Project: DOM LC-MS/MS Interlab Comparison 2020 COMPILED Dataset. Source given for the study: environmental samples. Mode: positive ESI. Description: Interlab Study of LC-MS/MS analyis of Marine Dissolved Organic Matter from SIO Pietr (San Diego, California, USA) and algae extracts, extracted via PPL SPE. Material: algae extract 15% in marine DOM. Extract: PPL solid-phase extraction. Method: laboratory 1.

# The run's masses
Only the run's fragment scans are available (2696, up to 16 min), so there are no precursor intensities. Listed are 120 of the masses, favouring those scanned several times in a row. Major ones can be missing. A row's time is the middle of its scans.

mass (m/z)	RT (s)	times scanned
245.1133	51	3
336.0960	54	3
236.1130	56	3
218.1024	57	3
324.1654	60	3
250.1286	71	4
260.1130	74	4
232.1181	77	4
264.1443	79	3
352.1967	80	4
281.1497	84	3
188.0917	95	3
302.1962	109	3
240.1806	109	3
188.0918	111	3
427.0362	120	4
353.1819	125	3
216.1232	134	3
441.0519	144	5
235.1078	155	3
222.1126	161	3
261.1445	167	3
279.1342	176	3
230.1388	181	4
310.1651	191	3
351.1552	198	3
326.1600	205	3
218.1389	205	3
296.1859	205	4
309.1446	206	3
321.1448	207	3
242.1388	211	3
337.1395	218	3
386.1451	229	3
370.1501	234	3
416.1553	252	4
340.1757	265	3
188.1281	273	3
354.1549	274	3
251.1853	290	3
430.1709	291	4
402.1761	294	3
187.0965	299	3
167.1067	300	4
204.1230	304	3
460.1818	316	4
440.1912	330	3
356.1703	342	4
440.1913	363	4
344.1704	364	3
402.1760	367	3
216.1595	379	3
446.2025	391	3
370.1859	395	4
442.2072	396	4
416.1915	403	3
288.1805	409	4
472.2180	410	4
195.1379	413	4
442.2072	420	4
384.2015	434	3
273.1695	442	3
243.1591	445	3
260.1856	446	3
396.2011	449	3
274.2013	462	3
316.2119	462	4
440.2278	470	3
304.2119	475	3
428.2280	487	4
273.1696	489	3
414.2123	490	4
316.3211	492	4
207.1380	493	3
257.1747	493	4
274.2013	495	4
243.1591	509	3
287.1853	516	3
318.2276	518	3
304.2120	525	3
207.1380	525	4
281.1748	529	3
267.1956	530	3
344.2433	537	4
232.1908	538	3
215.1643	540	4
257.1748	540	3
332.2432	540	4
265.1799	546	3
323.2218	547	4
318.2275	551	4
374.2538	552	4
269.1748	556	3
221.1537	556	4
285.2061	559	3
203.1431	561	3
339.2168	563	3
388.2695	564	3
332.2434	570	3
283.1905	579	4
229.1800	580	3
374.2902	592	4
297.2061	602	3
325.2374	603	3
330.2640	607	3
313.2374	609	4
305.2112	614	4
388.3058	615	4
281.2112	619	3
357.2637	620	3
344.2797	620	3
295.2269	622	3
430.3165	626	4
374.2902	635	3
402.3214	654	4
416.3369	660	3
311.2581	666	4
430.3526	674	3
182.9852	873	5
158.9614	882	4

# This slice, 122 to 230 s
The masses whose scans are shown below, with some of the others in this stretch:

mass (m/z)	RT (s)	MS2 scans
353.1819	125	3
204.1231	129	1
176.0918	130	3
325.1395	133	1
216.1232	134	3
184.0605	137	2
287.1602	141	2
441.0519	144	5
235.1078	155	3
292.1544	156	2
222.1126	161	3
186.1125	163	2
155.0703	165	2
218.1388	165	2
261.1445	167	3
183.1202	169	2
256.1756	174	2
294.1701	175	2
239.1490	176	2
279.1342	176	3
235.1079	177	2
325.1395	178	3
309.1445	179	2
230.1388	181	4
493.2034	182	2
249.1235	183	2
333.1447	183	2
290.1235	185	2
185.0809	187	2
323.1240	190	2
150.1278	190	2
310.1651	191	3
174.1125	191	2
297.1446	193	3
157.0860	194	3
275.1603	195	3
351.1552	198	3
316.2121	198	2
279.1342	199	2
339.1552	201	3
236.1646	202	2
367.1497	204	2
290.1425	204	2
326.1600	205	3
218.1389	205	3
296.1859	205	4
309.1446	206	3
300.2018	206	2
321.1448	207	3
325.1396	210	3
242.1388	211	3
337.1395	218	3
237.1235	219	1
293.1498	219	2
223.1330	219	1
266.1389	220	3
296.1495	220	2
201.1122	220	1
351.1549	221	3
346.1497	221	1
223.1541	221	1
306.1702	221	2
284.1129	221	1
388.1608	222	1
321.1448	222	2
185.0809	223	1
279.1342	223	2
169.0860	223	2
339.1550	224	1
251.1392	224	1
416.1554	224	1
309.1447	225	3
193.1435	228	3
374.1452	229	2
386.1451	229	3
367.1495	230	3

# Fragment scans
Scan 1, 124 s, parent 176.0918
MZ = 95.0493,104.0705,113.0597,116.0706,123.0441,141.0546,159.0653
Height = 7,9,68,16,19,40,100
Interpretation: Likely formula C7H10O4 ([M+NH4]+, ion C7H14NO4+). Estimated probability 0.92.
Annotated peaks: 95.0493 = C6H7O+; 113.0597 = C6H9O2+ (CH5NO2 lost); 123.0441 = C7H7O2+ (2 H2O + NH3 lost); 141.0546 = C7H9O3+ (H2O + NH3 lost); 159.0653 = C7H11O4+ (NH3 lost)

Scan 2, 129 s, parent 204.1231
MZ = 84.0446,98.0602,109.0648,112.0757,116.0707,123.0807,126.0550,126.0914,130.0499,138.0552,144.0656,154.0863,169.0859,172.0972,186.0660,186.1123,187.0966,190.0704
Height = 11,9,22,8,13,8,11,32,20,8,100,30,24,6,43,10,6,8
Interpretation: Ion formula C9H18NO4+; adduct and structure open. Estimated probability 1.00.
Annotated peaks: 84.0446 = C4H6NO+; 98.0602 = C5H8NO+; 109.0648 = C7H9O+; 112.0757 = C6H10NO+ (C3H8O3 lost); 116.0707 = C5H10NO2+ (C4H8O2 lost); 123.0807 = C8H11O+; 126.0550 = C6H8NO2+; 126.0914 = C7H12NO+ (C2H6O3 lost); 130.0499 = C5H8NO3+ (C4H10O lost); 138.0552 = C7H8NO2+; 144.0656 = C6H10NO3+ (C3H8O lost); 154.0863 = C8H12NO2+; 169.0859 = C9H13O3+ (H2O + NH3 lost); 172.0972 = C8H14NO3+ (CH4O lost); 186.1123 = C9H16NO3+ (H2O lost); 187.0966 = C9H15O4+ (NH3 lost)

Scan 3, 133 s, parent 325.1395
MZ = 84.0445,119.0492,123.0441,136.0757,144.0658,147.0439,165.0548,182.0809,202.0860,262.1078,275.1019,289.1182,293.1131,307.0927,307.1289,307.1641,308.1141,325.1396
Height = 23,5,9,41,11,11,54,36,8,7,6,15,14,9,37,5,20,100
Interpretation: Likely formula C15H20N2O6 ([M+H]+, ion C15H21N2O6+). Estimated probability 0.95. Likely class: Carboxylic acids and derivatives.
Annotated peaks: 84.0445 = C4H6NO+; 119.0492 = C8H7O+; 123.0441 = C7H7O2+; 136.0757 = C8H10NO+; 144.0658 = C6H10NO3+; 147.0439 = C9H7O2+; 165.0548 = C9H9O3+; 182.0809 = C9H12NO3+; 202.0860 = C12H12NO2+; 262.1078 = C14H16NO4+ (CH5NO2 lost); 275.1019 = C14H15N2O4+; 289.1182 = C15H17N2O4+ (2 H2O lost); 293.1131 = C14H17N2O5+ (CH4O lost); 307.1289 = C15H19N2O5+ (H2O lost); 325.1396 = C15H21N2O6+ (precursor)

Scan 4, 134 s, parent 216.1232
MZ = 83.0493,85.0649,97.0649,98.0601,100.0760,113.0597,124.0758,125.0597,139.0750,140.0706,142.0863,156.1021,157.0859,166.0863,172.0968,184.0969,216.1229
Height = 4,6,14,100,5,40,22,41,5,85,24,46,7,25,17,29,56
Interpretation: Ion formula C10H18NO4+; adduct and structure open. Estimated probability 1.00.
Annotated peaks: 83.0493 = C5H7O+; 85.0649 = C5H9O+; 97.0649 = C6H9O+; 98.0601 = C5H8NO+; 100.0760 = C5H10NO+; 113.0597 = C6H9O2+; 124.0758 = C7H10NO+ (C3H8O3 lost); 125.0597 = C7H9O2+ (C3H9NO2 lost); 139.0750 = C8H11O2+ (C2H7NO2 lost); 140.0706 = C7H10NO2+ (C3H8O2 lost); 142.0863 = C7H12NO2+ (C3H6O2 lost); 156.1021 = C8H14NO2+ (C2H4O2 lost); 157.0859 = C8H13O3+ (C2H5NO lost); 166.0863 = C9H12NO2+; 172.0968 = C8H14NO3+ (C2H4O lost); 184.0969 = C9H14NO3+ (CH4O lost); 216.1229 = C10H18NO4+ (precursor)

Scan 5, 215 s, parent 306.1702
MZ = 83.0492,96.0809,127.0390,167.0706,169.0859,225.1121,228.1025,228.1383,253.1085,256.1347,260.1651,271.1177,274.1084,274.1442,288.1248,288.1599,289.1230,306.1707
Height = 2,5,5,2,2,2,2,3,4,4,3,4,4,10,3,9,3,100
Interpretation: Ion formula C17H24NO4+; adduct and structure open. Estimated probability 0.99.
Annotated peaks: 83.0492 = C5H7O+; 96.0809 = C6H10N+; 127.0390 = C6H7O3+; 167.0706 = C9H11O3+; 169.0859 = C9H13O3+; 225.1121 = C12H17O4+ (C5H7N lost); 228.1025 = C14H14NO2+; 228.1383 = C15H18NO+ (C2H6O3 lost); 260.1651 = C16H22NO2+ (CH2O2 lost); 274.1442 = C16H20NO3+ (CH4O lost); 288.1599 = C17H22NO3+ (H2O lost); 306.1707 = C17H24NO4+ (precursor)
Candidates for C17H23NO4 [M+H]+, with the chance of each: COC1CC=C2CCN3CCCC4(O)COC(=O)C=C4C23C1, p=0.29; COC1CC=C2CCN3CCCC4(CO)OC(=O)C=C4C23C1, p=0.11; other, p=0.60

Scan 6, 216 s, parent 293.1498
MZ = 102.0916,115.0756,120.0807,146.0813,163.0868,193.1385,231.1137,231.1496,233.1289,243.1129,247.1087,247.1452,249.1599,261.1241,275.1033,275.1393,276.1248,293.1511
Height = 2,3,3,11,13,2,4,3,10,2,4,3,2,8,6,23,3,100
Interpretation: Best ion formula, uncertain: C15H21N2O4+. Estimated probability 0.89.
Annotated peaks: 102.0916 = C5H12NO+; 115.0756 = C6H11O2+; 120.0807 = C8H10N+; 146.0813 = C6H12NO3+; 163.0868 = C9H11N2O+; 231.1137 = C13H15N2O2+ (C2H6O2 lost); 231.1496 = C14H19N2O+ (CH2O3 lost); 233.1289 = C13H17N2O2+ (C2H4O2 lost); 243.1129 = C14H15N2O2+; 247.1087 = C13H15N2O3+ (C2H6O lost); 247.1452 = C14H19N2O2+ (CH2O2 lost); 249.1599 = C14H21N2O2+ (CO2 lost); 261.1241 = C14H17N2O3+ (CH4O lost); 275.1393 = C15H19N2O3+ (H2O lost); 293.1511 = C15H21N2O4+ (precursor)

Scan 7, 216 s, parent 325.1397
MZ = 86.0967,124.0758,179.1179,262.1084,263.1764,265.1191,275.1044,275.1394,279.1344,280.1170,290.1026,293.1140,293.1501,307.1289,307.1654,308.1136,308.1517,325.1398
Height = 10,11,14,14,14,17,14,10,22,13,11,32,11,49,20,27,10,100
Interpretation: Ion formula C15H21N2O6+; adduct and structure open. Estimated probability 0.94.
Annotated peaks: 86.0967 = C5H12N+; 124.0758 = C7H10NO+; 179.1179 = C10H15N2O+; 262.1084 = C14H16NO4+ (CH5NO2 lost); 265.1191 = C13H17N2O4+ (C2H4O2 lost); 279.1344 = C14H19N2O4+ (CH2O2 lost); 290.1026 = C15H16NO5+ (H2O + NH3 lost); 293.1140 = C14H17N2O5+ (CH4O lost); 307.1289 = C15H19N2O5+ (H2O lost); 308.1136 = C15H18NO6+ (NH3 lost); 325.1398 = C15H21N2O6+ (precursor)

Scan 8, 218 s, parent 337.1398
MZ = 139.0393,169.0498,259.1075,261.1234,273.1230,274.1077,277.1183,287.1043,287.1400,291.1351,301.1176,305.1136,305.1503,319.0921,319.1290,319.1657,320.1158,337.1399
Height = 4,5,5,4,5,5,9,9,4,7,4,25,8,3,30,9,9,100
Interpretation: Ion formula C16H21N2O6+; adduct and structure open. Estimated probability 0.99.
Annotated peaks: 139.0393 = C7H7O3+; 169.0498 = C8H9O4+; 259.1075 = C14H15N2O3+ (C2H6O3 lost); 261.1234 = C14H17N2O3+ (C2H4O3 lost); 273.1230 = C15H17N2O3+ (CH2O2 + H2O lost); 274.1077 = C15H16NO4+ (CH5NO2 lost); 277.1183 = C14H17N2O4+ (C2H4O2 lost); 291.1351 = C15H19N2O4+ (CH2O2 lost); 301.1176 = C16H17N2O4+ (2 H2O lost); 305.1136 = C15H17N2O5+ (CH4O lost); 319.1290 = C16H19N2O5+ (H2O lost); 337.1399 = C16H21N2O6+ (precursor)

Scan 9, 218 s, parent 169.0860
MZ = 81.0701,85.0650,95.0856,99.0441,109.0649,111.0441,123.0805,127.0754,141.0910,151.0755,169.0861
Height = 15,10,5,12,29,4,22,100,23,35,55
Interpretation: Ion formula C9H13O3+; adduct and structure open. Estimated probability 1.00.
Annotated peaks: 81.0701 = C6H9+ (C3H4O3 lost); 85.0650 = C5H9O+ (C4H4O2 lost); 95.0856 = C7H11+ (C2H2O3 lost); 99.0441 = C5H7O2+ (C4H6O lost); 109.0649 = C7H9O+ (C2H4O2 lost); 111.0441 = C6H7O2+ (C3H6O lost); 123.0805 = C8H11O+ (CH2O2 lost); 127.0754 = C7H11O2+ (C2H2O lost); 141.0910 = C8H13O2+ (CO lost); 151.0755 = C9H11O2+ (H2O lost); 169.0861 = C9H13O3+ (precursor)

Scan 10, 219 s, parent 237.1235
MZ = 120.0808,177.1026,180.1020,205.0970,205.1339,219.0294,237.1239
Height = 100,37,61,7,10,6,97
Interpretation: Ion formula C12H17N2O3+; adduct and structure open. Estimated probability 1.00. Likely class: Carboxylic acids and derivatives.
Annotated peaks: 120.0808 = C8H10N+; 177.1026 = C10H13N2O+ (C2H4O2 lost); 180.1020 = C10H14NO2+ (C2H3NO lost); 205.0970 = C11H13N2O2+ (CH4O lost); 237.1239 = C12H17N2O3+ (precursor)

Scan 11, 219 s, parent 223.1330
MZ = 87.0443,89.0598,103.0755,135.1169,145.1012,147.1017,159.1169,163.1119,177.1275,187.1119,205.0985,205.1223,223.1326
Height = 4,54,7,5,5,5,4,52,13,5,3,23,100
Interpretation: Ion formula C13H19O3+; adduct and structure open. Estimated probability 1.00.
Annotated peaks: 87.0443 = C4H7O2+; 103.0755 = C5H11O2+; 135.1169 = C10H15+ (C3H4O3 lost); 145.1012 = C11H13+ (C2H6O3 lost); 147.1017 = C7H15O3+ (C6H4 lost); 159.1169 = C12H15+ (CH2O2 + H2O lost); 163.1119 = C11H15O+ (C2H4O2 lost); 177.1275 = C12H17O+ (CH2O2 lost); 187.1119 = C13H15O+ (2 H2O lost); 205.1223 = C13H17O2+ (H2O lost); 223.1326 = C13H19O3+ (precursor)

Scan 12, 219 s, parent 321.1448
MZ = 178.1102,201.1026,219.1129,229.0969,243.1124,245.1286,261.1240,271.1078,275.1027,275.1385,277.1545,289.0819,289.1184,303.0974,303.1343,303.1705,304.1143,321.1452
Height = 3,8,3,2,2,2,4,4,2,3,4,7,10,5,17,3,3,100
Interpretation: Ion formula C16H21N2O5+; adduct and structure open. Estimated probability 1.00.
Annotated peaks: 178.1102 = C10H14N2O+•; 201.1026 = C12H13N2O+; 219.1129 = C12H15N2O2+; 229.0969 = C13H13N2O2+ (C3H8O3 lost); 243.1124 = C14H15N2O2+ (C2H6O3 lost); 245.1286 = C14H17N2O2+ (C2H4O3 lost); 261.1240 = C14H17N2O3+ (C2H4O2 lost); 271.1078 = C15H15N2O3+; 275.1027 = C14H15N2O4+ (C2H6O lost); 275.1385 = C15H19N2O3+ (CH2O2 lost); 277.1545 = C15H21N2O3+ (CO2 lost); 289.1184 = C15H17N2O4+ (CH4O lost); 303.1343 = C16H19N2O4+ (H2O lost); 321.1452 = C16H21N2O5+ (precursor)

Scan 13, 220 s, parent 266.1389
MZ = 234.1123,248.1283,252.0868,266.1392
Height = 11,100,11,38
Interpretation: Ion formula C14H20NO4+; adduct and structure open. Estimated probability 1.00.
Annotated peaks: 234.1123 = C13H16NO3+ (CH4O lost); 248.1283 = C14H18NO3+ (H2O lost); 266.1392 = C14H20NO4+ (precursor)

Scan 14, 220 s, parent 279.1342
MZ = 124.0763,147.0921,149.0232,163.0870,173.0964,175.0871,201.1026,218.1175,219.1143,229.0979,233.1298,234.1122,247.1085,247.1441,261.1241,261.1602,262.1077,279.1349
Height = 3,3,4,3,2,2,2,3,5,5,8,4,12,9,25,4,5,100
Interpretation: Ion formula C14H19N2O4+; adduct and structure open. Estimated probability 0.95.
Annotated peaks: 124.0763 = C7H10NO+; 147.0921 = C9H11N2+; 149.0232 = C8H5O3+; 163.0870 = C9H11N2O+; 173.0964 = C12H13O+; 175.0871 = C10H11N2O+; 201.1026 = C12H13N2O+ (C2H6O3 lost); 218.1175 = C13H16NO2+ (CH3NO2 lost); 229.0979 = C13H13N2O2+; 234.1122 = C13H16NO3+ (CH3NO lost); 247.1085 = C13H15N2O3+ (CH4O lost); 261.1241 = C14H17N2O3+ (H2O lost); 262.1077 = C14H16NO4+ (NH3 lost); 279.1349 = C14H19N2O4+ (precursor)

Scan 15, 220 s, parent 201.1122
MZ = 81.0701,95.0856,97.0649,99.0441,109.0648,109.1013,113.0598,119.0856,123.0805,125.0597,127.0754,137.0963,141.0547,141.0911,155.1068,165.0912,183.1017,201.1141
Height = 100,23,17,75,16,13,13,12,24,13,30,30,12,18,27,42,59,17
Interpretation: Likely formula C10H16O4 ([M+H]+, ion C10H17O4+). Estimated probability 0.89.
Annotated peaks: 81.0701 = C6H9+; 95.0856 = C7H11+; 97.0649 = C6H9O+; 99.0441 = C5H7O2+; 109.0648 = C7H9O+ (C3H8O3 lost); 109.1013 = C8H13+ (C2H4O4 lost); 113.0598 = C6H9O2+ (C4H8O2 lost); 119.0856 = C9H11+; 123.0805 = C8H11O+ (C2H6O3 lost); 125.0597 = C7H9O2+ (C3H8O2 lost); 127.0754 = C7H11O2+ (C3H6O2 lost); 137.0963 = C9H13O+ (CH2O2 + H2O lost); 141.0547 = C7H9O3+ (C3H8O lost); 141.0911 = C8H13O2+ (C2H4O2 lost); 155.1068 = C9H15O2+ (CH2O2 lost); 165.0912 = C10H13O2+ (2 H2O lost); 183.1017 = C10H15O3+ (H2O lost); 201.1141 = C10H17O4+ (precursor)
Candidates for C10H16O4 [M+H]+, with the chance of each: 6,9-dioxo-decanoic acid, CC(=O)CCC(=O)CCCCC(=O)O, p=0.31; other, p=0.69

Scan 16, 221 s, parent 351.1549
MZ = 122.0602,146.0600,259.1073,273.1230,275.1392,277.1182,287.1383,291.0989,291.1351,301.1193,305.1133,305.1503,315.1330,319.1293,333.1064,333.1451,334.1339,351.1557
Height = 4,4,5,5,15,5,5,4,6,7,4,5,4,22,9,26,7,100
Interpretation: Ion formula C17H23N2O6+; adduct and structure open. Estimated probability 0.97.
Annotated peaks: 122.0602 = C7H8NO+; 146.0600 = C9H8NO+; 259.1073 = C14H15N2O3+ (C3H8O3 lost); 273.1230 = C15H17N2O3+ (C2H6O3 lost); 275.1392 = C15H19N2O3+ (C2H4O3 lost); 277.1182 = C14H17N2O4+ (C3H6O2 lost); 287.1383 = C16H19N2O3+ (CH2O2 + H2O lost); 291.1351 = C15H19N2O4+ (C2H4O2 lost); 301.1193 = C16H17N2O4+; 305.1133 = C15H17N2O5+ (C2H6O lost); 305.1503 = C16H21N2O4+ (CH2O2 lost); 319.1293 = C16H19N2O5+ (CH4O lost); 333.1451 = C17H21N2O5+ (H2O lost); 351.1557 = C17H23N2O6+ (precursor)

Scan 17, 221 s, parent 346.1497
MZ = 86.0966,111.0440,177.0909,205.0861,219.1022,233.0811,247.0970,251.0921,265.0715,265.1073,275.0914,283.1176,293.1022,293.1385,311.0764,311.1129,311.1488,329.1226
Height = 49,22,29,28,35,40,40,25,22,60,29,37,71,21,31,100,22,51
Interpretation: Ion formula C15H24NO8+; adduct and structure open. Estimated probability 1.00.
Annotated peaks: 111.0440 = C6H7O2+; 177.0909 = C11H13O2+; 205.0861 = C12H13O3+; 219.1022 = C13H15O3+; 233.0811 = C13H13O4+; 247.0970 = C14H15O4+; 251.0921 = C13H15O5+; 265.0715 = C13H13O6+; 265.1073 = C14H17O5+; 275.0914 = C15H15O5+; 283.1176 = C14H19O6+ (CH5NO2 lost); 293.1022 = C15H17O6+ (2 H2O + NH3 lost); 311.1129 = C15H19O7+ (H2O + NH3 lost); 329.1226 = C15H21O8+ (NH3 lost)

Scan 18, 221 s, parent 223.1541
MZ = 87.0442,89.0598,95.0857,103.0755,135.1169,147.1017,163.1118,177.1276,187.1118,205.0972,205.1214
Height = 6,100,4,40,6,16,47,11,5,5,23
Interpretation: Likely formula C10H22O5 ([M+H]+, ion C10H23O5+). Estimated probability 0.97. Likely class: Organooxygen compounds.
Annotated peaks: 87.0442 = C4H7O2+; 89.0598 = C4H9O2+; 95.0857 = C7H11+; 103.0755 = C5H11O2+; 147.1017 = C7H15O3+ (C3H8O2 lost)
Candidates for C10H22O5 [M+H]+, with the chance of each: CC(O)COC(C)COCCOCCO (in silico), p=0.08; 2-[2-[2-(2-hydroxyethoxy)ethoxy]propoxy]propan-1-ol, CC(CO)OCC(C)OCCOCCO, p=0.05; CC(O)COCC(C)OCCOCCO (in silico), p=0.04; other, p=0.83

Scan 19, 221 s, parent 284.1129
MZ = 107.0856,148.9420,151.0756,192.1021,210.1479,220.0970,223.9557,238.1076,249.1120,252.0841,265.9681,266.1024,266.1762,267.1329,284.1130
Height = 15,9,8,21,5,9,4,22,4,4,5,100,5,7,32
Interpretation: Likely formula C13H17NO6 ([M+H]+, ion C13H18NO6+). Estimated probability 0.93.
Annotated peaks: 107.0856 = C8H11+; 151.0756 = C9H11O2+; 192.1021 = C11H14NO2+ (C2H4O4 lost); 220.0970 = C12H14NO3+ (CH2O2 + H2O lost); 238.1076 = C12H16NO4+ (CH2O2 lost); 266.1024 = C13H16NO5+ (H2O lost); 284.1130 = C13H18NO6+ (precursor)

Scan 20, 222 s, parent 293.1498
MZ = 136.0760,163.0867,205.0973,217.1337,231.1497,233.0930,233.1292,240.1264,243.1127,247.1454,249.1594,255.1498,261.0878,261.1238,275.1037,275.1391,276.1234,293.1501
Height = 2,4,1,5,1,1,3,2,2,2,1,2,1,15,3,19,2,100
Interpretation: Ion formula C15H21N2O4+; adduct and structure open. Estimated probability 0.99.
Annotated peaks: 136.0760 = C8H10NO+; 163.0867 = C9H11N2O+; 205.0973 = C11H13N2O2+ (C4H8O2 lost); 217.1337 = C13H17N2O+ (C2H4O3 lost); 231.1497 = C14H19N2O+ (CH2O3 lost); 233.0930 = C12H13N2O3+ (C3H8O lost); 233.1292 = C13H17N2O2+ (C2H4O2 lost); 243.1127 = C14H15N2O2+; 249.1594 = C14H21N2O2+ (CO2 lost); 261.1238 = C14H17N2O3+ (CH4O lost); 275.1391 = C15H19N2O3+ (H2O lost); 276.1234 = C15H18NO4+ (NH3 lost); 293.1501 = C15H21N2O4+ (precursor)

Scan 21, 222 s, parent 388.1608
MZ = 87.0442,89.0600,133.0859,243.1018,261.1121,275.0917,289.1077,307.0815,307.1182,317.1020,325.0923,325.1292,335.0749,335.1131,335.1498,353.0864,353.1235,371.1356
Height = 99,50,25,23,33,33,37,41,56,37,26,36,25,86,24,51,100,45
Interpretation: Ion formula C17H26NO9+; adduct and structure open. Estimated probability 1.00.
Annotated peaks: 87.0442 = C4H7O2+; 89.0600 = C4H9O2+; 133.0859 = C6H13O3+; 243.1018 = C15H15O3+; 261.1121 = C15H17O4+; 275.0917 = C15H15O5+; 289.1077 = C16H17O5+; 307.0815 = C15H15O7+; 307.1182 = C16H19O6+; 317.1020 = C17H17O6+; 325.0923 = C15H17O8+; 325.1292 = C16H21O7+ (CH5NO2 lost); 335.1131 = C17H19O7+ (2 H2O + NH3 lost); 353.1235 = C17H21O8+ (H2O + NH3 lost)

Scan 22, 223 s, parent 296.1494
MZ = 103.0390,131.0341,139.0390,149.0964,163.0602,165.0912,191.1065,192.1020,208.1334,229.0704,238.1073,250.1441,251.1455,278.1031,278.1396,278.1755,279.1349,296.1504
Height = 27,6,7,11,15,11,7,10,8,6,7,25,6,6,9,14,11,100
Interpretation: Likely formula C15H21NO5 ([M+H]+, ion C15H22NO5+). Estimated probability 0.88.
Annotated peaks: 103.0390 = C4H7O3+; 131.0341 = C5H7O4+; 139.0390 = C7H7O3+; 149.0964 = C10H13O+; 163.0602 = C6H11O5+; 165.0912 = C10H13O2+; 191.1065 = C12H15O2+; 192.1020 = C11H14NO2+; 208.1334 = C12H18NO2+ (C3H4O3 lost); 238.1073 = C12H16NO4+ (C3H6O lost); 250.1441 = C14H20NO3+ (CH2O2 lost); 278.1396 = C15H20NO4+ (H2O lost); 296.1504 = C15H22NO5+ (precursor)

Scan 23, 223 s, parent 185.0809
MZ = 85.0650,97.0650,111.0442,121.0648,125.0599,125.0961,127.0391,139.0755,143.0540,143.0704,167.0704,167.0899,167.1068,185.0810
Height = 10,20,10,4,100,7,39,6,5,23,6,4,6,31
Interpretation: Likely formula C9H12O4 ([M+H]+, ion C9H13O4+). Estimated probability 0.90.
Annotated peaks: 85.0650 = C5H9O+; 97.0650 = C6H9O+ (C3H4O3 lost); 111.0442 = C6H7O2+ (C3H6O2 lost); 121.0648 = C8H9O+ (CH2O2 + H2O lost); 125.0599 = C7H9O2+ (C2H4O2 lost); 127.0391 = C6H7O3+ (C3H6O lost); 139.0755 = C8H11O2+ (CH2O2 lost); 143.0704 = C7H11O3+ (C2H2O lost); 167.0704 = C9H11O3+ (H2O lost); 185.0810 = C9H13O4+ (precursor)

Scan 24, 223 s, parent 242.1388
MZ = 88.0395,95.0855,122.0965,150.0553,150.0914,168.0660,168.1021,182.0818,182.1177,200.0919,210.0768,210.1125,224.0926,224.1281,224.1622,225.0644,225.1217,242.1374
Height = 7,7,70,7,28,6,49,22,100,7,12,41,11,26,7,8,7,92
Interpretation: Likely formula C12H19NO4 ([M+H]+, ion C12H20NO4+). Estimated probability 0.82.
Annotated peaks: 88.0395 = C3H6NO2+; 95.0855 = C7H11+; 122.0965 = C8H12N+; 150.0914 = C9H12NO+ (C3H8O3 lost); 168.0660 = C8H10NO3+ (C4H10O lost); 168.1021 = C9H14NO2+ (C3H6O2 lost); 182.0818 = C9H12NO3+ (C3H8O lost); 182.1177 = C10H16NO2+ (C2H4O2 lost); 200.0919 = C9H14NO4+ (C3H6 lost); 210.1125 = C11H16NO3+ (CH4O lost); 224.1281 = C12H18NO3+ (H2O lost); 242.1374 = C12H20NO4+ (precursor)

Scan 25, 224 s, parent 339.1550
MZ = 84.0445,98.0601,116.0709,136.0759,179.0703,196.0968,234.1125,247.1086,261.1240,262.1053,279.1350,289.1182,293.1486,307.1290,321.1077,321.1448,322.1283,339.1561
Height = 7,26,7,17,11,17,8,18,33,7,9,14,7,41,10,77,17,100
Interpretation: Likely formula C16H22N2O6 ([M+H]+, ion C16H23N2O6+). Estimated probability 0.97. Likely class: Carboxylic acids and derivatives.
Annotated peaks: 84.0445 = C4H6NO+; 98.0601 = C5H8NO+; 116.0709 = C5H10NO2+; 136.0759 = C8H10NO+; 179.0703 = C10H11O3+; 196.0968 = C10H14NO3+; 234.1125 = C13H16NO3+; 247.1086 = C13H15N2O3+ (C3H8O3 lost); 261.1240 = C14H17N2O3+ (C2H6O3 lost); 279.1350 = C14H19N2O4+ (C2H4O2 lost); 289.1182 = C15H17N2O4+; 307.1290 = C15H19N2O5+ (CH4O lost); 321.1448 = C16H21N2O5+ (H2O lost); 322.1283 = C16H20NO6+ (NH3 lost); 339.1561 = C16H23N2O6+ (precursor)

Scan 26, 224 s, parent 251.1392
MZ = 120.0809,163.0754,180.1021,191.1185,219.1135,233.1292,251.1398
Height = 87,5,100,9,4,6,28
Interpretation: Ion formula C13H19N2O3+; adduct and structure open. Estimated probability 1.00. Likely class: Carboxylic acids and derivatives.
Annotated peaks: 120.0809 = C8H10N+; 163.0754 = C10H11O2+ (C3H8N2O lost); 180.1021 = C10H14NO2+ (C3H5NO lost); 191.1185 = C11H15N2O+ (C2H4O2 lost); 219.1135 = C12H15N2O2+ (CH4O lost); 233.1292 = C13H17N2O2+ (H2O lost); 251.1398 = C13H19N2O3+ (precursor)

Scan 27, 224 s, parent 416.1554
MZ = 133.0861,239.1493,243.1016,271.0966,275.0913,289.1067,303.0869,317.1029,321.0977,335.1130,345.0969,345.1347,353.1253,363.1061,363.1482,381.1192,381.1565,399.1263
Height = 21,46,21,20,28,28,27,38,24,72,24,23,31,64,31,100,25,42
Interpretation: Likely formula C18H22O10 ([M+NH4]+, ion C18H26NO10+). Estimated probability 0.95.
Annotated peaks: 133.0861 = C6H13O3+; 243.1016 = C15H15O3+; 271.0966 = C16H15O4+; 275.0913 = C15H15O5+; 289.1067 = C16H17O5+; 303.0869 = C16H15O6+; 317.1029 = C17H17O6+; 321.0977 = C16H17O7+; 335.1130 = C17H19O7+; 345.0969 = C18H17O7+; 381.1192 = C18H21O9+ (H2O + NH3 lost)

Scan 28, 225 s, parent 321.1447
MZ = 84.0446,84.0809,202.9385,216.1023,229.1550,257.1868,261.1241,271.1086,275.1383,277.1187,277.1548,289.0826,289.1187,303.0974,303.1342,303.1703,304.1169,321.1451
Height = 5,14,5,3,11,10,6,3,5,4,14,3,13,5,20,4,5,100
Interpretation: Ion formula C16H21N2O5+; adduct and structure open. Estimated probability 0.97.
Annotated peaks: 84.0446 = C4H6NO+; 84.0809 = C5H10N+; 216.1023 = C13H14NO2+; 261.1241 = C14H17N2O3+ (C2H4O2 lost); 271.1086 = C15H15N2O3+; 275.1383 = C15H19N2O3+ (CH2O2 lost); 277.1187 = C14H17N2O4+ (C2H4O lost); 277.1548 = C15H21N2O3+ (CO2 lost); 289.1187 = C15H17N2O4+ (CH4O lost); 303.1342 = C16H19N2O4+ (H2O lost); 321.1451 = C16H21N2O5+ (precursor)

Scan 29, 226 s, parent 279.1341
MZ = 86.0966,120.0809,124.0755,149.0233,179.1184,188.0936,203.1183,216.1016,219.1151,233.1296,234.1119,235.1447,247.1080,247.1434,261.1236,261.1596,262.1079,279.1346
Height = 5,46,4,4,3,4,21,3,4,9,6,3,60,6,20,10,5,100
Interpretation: Ion formula C14H19N2O4+; adduct and structure open. Estimated probability 0.95.
Annotated peaks: 86.0966 = C5H12N+; 120.0809 = C8H10N+; 124.0755 = C7H10NO+; 149.0233 = C8H5O3+; 179.1184 = C10H15N2O+; 203.1183 = C12H15N2O+ (C2H4O3 lost); 216.1016 = C13H14NO2+ (CH5NO2 lost); 234.1119 = C13H16NO3+ (CH3NO lost); 235.1447 = C13H19N2O2+ (CO2 lost); 247.1080 = C13H15N2O3+ (CH4O lost); 261.1236 = C14H17N2O3+ (H2O lost); 262.1079 = C14H16NO4+ (NH3 lost); 279.1346 = C14H19N2O4+ (precursor)

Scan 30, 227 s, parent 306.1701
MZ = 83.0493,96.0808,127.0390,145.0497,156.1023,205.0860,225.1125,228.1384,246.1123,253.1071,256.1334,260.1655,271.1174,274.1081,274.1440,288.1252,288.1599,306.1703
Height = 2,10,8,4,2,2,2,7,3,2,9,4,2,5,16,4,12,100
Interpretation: Likely formula C17H23NO4 ([M+H]+, ion C17H24NO4+). Estimated probability 0.82.
Annotated peaks: 83.0493 = C5H7O+; 96.0808 = C6H10N+; 127.0390 = C6H7O3+; 145.0497 = C6H9O4+; 156.1023 = C8H14NO2+; 205.0860 = C12H13O3+; 225.1125 = C12H17O4+ (C5H7N lost); 228.1384 = C15H18NO+ (C2H6O3 lost); 246.1123 = C14H16NO3+ (C3H8O lost); 256.1334 = C16H18NO2+; 260.1655 = C16H22NO2+ (CH2O2 lost); 274.1440 = C16H20NO3+ (CH4O lost); 288.1599 = C17H22NO3+ (H2O lost); 306.1703 = C17H24NO4+ (precursor)

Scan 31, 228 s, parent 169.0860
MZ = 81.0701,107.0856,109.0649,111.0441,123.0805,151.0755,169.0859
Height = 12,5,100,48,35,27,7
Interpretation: Level 3: related to the [M+H-H2O]+ ion of 3-hydroxy-4,6-nonadienoic acid, CCC=CC=CC(O)CC(=O)O, with +O (+15.9949 Da). Ion formula C9H13O3+. Treat the relationship as a lead only.
Annotated peaks: 81.0701 = C6H9+ (C3H4O3 lost); 107.0856 = C8H11+ (CH2O3 lost); 109.0649 = C7H9O+ (C2H4O2 lost); 111.0441 = C6H7O2+ (C3H6O lost); 123.0805 = C8H11O+ (CH2O2 lost); 151.0755 = C9H11O2+ (H2O lost); 169.0859 = C9H13O3+ (precursor)

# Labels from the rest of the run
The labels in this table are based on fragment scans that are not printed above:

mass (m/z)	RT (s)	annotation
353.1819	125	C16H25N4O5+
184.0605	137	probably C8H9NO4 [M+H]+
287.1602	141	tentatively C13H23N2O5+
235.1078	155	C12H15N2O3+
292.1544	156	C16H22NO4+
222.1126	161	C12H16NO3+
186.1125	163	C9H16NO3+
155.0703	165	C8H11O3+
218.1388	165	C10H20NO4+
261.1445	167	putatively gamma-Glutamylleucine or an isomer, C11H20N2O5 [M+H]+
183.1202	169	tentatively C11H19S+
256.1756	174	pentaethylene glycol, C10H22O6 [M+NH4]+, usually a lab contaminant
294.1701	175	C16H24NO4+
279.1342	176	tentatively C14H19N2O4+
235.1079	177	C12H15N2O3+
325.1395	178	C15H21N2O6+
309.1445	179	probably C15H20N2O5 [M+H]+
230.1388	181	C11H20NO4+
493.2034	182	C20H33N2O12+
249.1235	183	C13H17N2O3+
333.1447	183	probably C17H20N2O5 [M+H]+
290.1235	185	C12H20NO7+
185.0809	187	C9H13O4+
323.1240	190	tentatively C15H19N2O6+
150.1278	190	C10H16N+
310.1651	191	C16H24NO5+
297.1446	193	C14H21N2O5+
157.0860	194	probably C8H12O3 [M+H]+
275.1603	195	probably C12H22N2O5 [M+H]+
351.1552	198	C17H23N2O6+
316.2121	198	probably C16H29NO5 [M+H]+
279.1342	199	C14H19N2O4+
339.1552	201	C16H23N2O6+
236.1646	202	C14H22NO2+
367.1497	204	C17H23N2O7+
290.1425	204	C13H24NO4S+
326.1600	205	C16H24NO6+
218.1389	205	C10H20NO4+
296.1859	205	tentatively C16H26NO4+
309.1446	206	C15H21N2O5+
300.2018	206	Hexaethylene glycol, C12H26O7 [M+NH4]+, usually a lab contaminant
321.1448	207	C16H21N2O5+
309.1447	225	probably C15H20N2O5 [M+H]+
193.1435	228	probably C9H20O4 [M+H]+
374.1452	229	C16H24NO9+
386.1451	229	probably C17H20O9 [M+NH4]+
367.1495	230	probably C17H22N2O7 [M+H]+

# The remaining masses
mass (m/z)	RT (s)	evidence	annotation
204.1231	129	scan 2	C9H18NO4+
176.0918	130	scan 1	probably C7H10O4 [M+NH4]+
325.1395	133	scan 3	probably C15H20N2O6 [M+H]+
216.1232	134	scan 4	C10H18NO4+
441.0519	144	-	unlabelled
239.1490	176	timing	probably [M+H]+ of the molecule that gives 256.1756 (pentaethylene glycol), usually a lab contaminant
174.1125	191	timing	probably [M+NH4]+ of the molecule that gives 157.0860 (C8H12O3)
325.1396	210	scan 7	C15H21N2O6+
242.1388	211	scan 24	probably C12H19NO4 [M+H]+
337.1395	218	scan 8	C16H21N2O6+
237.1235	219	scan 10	C12H17N2O3+
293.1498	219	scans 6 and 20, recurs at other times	tentatively C15H21N2O4+ (perhaps background, or a peak's tail)
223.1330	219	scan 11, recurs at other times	C13H19O3+ (perhaps background, or a peak's tail)
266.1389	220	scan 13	C14H20NO4+
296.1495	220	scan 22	probably C15H21NO5 [M+H]+
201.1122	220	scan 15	probably C10H16O4 [M+H]+
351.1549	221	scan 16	C17H23N2O6+
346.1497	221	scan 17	C15H24NO8+
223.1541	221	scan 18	probably C10H22O5 [M+H]+
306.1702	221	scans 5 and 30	probably C17H23NO4 [M+H]+
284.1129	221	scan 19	probably C13H17NO6 [M+H]+
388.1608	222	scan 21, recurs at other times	C17H26NO9+ (perhaps background, or a peak's tail)
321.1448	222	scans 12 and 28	C16H21N2O5+
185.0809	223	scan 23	probably C9H12O4 [M+H]+
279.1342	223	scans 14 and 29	C14H19N2O4+
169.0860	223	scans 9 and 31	C9H13O3+
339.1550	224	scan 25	probably C16H22N2O6 [M+H]+
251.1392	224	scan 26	C13H19N2O3+
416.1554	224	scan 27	probably C18H22O10 [M+NH4]+

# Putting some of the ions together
- At 174 s, 2 masses probably come from one molecule, pentaethylene glycol (C10H22O6), usually a lab contaminant: 256.1756 [M+NH4]+ and 239.1490 [M+H]+.
- At 194 s, 2 masses probably come from one molecule, C8H12O3: 157.0860 [M+H]+ and 174.1125 [M+NH4]+.